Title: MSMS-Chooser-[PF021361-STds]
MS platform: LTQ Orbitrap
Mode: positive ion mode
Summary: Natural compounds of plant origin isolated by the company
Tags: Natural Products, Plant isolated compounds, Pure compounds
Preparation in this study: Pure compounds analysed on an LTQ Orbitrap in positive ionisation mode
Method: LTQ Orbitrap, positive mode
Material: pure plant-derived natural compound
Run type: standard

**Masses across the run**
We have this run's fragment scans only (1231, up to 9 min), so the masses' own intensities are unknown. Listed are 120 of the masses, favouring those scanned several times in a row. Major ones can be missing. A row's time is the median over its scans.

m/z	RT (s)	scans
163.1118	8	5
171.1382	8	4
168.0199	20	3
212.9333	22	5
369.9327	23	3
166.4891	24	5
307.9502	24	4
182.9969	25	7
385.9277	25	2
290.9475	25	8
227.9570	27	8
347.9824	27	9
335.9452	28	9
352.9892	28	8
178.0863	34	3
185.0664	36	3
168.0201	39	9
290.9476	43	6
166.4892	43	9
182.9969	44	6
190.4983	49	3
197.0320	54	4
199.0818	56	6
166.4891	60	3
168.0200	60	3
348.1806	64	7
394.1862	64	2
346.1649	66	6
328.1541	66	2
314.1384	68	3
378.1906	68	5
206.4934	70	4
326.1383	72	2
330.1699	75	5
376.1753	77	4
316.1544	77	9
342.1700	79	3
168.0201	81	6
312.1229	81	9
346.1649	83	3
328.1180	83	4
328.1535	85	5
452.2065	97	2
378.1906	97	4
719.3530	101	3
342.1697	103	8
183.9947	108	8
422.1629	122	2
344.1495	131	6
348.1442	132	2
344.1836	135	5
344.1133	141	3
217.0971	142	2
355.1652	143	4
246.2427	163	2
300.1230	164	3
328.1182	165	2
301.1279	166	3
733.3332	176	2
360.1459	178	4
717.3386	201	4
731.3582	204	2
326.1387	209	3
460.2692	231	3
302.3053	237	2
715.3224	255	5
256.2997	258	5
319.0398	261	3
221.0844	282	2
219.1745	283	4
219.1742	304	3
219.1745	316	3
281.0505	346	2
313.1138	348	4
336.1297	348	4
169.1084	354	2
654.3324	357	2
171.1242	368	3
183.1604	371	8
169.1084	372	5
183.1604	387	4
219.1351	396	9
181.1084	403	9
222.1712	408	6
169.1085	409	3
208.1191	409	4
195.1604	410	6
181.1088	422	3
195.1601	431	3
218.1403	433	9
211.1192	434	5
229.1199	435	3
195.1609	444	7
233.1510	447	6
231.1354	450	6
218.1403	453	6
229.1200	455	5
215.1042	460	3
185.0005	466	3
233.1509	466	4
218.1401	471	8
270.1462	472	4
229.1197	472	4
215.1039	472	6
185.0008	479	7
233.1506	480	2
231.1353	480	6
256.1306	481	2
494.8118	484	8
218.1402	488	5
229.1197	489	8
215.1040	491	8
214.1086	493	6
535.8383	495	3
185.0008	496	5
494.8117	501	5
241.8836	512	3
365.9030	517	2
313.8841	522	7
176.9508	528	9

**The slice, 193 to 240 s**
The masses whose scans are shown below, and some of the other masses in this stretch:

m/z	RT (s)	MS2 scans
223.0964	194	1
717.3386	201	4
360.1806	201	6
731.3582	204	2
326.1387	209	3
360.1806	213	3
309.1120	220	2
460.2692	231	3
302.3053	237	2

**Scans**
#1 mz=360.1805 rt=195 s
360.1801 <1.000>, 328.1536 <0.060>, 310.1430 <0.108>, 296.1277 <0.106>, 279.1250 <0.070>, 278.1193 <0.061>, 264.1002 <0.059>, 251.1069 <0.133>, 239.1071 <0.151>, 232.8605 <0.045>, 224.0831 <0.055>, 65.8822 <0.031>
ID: Ion C20H26NO5+, likely [M+H]+ of C20H25NO5; structure open. Confidence 0.91.

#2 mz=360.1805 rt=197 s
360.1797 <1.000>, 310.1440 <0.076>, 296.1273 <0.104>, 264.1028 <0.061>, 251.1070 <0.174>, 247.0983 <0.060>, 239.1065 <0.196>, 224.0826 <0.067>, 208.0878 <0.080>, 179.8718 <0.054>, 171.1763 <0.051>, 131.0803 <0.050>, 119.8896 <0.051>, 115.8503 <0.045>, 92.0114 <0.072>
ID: Ion C20H26NO5+, likely [M+H]+ of C20H25NO5; structure open. A better scan would help confirm this. Confidence 0.89.

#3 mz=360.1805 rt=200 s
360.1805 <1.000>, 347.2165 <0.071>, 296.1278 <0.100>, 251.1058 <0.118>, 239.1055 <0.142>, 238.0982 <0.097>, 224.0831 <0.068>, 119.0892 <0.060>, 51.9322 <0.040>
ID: Ion C20H26NO5+, likely [M+H]+ of C20H25NO5; structure open. A better scan would help confirm this. Confidence 0.86.

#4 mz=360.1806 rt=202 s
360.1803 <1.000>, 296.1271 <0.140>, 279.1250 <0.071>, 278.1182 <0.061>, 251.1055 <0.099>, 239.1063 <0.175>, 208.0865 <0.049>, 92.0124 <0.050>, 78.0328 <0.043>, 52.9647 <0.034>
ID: Ion C20H26NO5+, likely [M+H]+ of C20H25NO5; structure open. A better scan would help confirm this. Confidence 0.83.

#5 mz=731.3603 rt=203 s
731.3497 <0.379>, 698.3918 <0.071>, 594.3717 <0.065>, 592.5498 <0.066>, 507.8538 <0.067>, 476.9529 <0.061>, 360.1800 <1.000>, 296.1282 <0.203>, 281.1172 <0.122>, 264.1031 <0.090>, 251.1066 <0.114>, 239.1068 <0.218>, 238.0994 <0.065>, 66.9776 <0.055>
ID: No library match. Formula candidates: C34H60NaO13S+ 0.10.

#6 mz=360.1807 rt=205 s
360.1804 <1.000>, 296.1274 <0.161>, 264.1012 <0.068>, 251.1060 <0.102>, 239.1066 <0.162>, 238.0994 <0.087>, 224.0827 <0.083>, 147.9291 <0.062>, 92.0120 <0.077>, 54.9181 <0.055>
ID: Ion C20H26NO5+, likely [M+H]+ of C20H25NO5; structure open. A better scan would help confirm this. Confidence 0.83.

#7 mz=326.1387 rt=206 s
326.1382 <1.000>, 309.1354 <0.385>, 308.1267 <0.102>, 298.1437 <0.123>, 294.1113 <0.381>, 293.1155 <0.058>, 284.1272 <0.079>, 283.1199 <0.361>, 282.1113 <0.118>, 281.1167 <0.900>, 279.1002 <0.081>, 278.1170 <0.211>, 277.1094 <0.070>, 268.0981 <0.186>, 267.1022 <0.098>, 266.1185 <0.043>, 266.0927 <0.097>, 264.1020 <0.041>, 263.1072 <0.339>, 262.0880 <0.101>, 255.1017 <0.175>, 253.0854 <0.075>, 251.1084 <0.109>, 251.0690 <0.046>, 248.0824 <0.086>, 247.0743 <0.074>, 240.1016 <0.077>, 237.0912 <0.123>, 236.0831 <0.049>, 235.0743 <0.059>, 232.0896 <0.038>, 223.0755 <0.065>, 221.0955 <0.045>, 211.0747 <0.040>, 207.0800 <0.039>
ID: Ion C19H20NO4+, likely [M+H]+ of C19H19NO4; structure open. Confidence 0.85.

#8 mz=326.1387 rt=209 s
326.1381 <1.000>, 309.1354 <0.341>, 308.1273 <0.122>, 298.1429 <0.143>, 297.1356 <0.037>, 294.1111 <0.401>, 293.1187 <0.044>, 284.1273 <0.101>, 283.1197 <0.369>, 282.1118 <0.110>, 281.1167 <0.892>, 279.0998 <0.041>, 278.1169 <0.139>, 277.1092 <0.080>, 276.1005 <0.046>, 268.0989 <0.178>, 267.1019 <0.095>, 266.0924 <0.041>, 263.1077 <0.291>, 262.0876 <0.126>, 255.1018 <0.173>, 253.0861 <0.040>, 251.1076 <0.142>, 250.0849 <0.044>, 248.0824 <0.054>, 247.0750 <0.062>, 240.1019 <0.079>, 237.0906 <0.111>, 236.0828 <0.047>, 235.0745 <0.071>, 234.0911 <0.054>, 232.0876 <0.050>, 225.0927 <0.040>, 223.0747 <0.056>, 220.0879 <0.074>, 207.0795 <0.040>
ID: Ion C19H20NO4+, likely [M+H]+ of C19H19NO4; structure open. Confidence 0.85.

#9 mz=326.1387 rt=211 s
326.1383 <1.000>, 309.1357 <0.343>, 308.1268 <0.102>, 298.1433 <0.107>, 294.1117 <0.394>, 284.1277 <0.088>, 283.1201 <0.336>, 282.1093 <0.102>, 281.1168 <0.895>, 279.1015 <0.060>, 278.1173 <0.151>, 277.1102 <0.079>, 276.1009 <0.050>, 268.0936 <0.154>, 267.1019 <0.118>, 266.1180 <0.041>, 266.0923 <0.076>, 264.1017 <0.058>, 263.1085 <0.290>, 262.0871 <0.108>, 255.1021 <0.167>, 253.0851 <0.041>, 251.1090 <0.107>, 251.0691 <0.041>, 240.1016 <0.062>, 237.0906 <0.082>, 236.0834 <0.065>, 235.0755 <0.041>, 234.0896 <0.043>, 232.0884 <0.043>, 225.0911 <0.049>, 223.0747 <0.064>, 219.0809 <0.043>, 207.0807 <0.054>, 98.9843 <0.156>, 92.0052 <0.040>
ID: Ion C19H20NO4+, likely [M+H]+ of C19H19NO4; structure open. Confidence 0.85.

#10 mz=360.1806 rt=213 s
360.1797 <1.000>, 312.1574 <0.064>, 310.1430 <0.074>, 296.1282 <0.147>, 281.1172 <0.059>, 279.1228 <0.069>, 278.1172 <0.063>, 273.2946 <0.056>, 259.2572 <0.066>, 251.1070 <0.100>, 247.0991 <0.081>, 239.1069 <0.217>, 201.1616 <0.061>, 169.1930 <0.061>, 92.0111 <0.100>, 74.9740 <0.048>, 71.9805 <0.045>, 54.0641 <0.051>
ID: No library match. Formula candidates: C20H26NO5+ 0.53.

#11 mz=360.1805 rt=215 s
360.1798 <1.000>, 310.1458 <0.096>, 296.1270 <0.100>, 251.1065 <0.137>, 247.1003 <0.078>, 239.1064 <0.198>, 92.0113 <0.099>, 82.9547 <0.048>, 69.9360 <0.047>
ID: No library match. Formula candidates: C20H26NO5+ 0.74.

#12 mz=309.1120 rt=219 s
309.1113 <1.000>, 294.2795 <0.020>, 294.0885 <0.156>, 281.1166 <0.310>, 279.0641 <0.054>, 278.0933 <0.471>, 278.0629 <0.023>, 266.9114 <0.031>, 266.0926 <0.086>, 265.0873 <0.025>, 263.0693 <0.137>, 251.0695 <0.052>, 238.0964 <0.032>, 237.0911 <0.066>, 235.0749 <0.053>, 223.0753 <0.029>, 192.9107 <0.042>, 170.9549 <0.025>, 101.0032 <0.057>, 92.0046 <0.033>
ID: Composition C19H17O4+; not identified further. Confidence 0.99.

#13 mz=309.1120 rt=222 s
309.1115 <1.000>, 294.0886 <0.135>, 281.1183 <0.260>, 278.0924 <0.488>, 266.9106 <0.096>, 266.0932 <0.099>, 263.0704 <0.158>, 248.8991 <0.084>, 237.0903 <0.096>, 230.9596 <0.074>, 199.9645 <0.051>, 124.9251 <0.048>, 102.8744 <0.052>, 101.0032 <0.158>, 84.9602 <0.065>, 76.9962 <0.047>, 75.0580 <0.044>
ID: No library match. Formula candidates: C14H18ClN4O2+ 0.12. Neutral losses: CO to 281.1183, C2H6O to 263.0704.

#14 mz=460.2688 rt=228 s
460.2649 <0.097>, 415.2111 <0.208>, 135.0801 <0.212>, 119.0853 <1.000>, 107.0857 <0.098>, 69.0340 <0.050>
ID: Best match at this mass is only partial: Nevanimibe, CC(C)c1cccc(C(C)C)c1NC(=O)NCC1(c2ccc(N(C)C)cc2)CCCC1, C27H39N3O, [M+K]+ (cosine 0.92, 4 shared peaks). Formula candidates: C26H38NO6+ 0.30. Neutral losses: C2H7N to 415.2111. Small ions: 107.0857 C8H11+.

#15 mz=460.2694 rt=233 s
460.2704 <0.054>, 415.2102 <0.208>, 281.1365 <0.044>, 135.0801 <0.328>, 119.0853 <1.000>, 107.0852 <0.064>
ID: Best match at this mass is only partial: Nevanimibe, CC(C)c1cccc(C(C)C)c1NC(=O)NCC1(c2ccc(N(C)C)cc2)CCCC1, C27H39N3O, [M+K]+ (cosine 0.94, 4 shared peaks). Formula candidates: C26H38NO6+ 0.43. Neutral losses: C2H7N to 415.2102.

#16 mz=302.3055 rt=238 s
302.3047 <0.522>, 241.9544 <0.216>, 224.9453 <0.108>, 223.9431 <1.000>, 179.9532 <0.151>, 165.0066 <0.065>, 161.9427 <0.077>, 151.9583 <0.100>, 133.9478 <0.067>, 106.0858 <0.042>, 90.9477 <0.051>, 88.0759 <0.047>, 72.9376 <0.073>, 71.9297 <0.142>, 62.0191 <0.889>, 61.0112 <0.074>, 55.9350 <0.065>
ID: Composition C18H40NO2+; not identified further. Much of the strong signal is not assigned to this ion.

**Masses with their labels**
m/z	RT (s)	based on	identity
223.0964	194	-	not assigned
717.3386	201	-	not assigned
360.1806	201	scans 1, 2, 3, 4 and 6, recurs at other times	probably C20H25NO5 [M+H]+ (perhaps background, or a peak's tail)
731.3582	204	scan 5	not assigned
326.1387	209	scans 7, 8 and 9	probably C19H19NO4 [M+H]+
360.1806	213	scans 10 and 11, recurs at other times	not assigned (perhaps background, or a peak's tail)
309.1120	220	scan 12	C19H17O4+
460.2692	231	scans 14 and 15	not assigned
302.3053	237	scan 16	probably C18H40NO2+ (the spectrum may be mixed)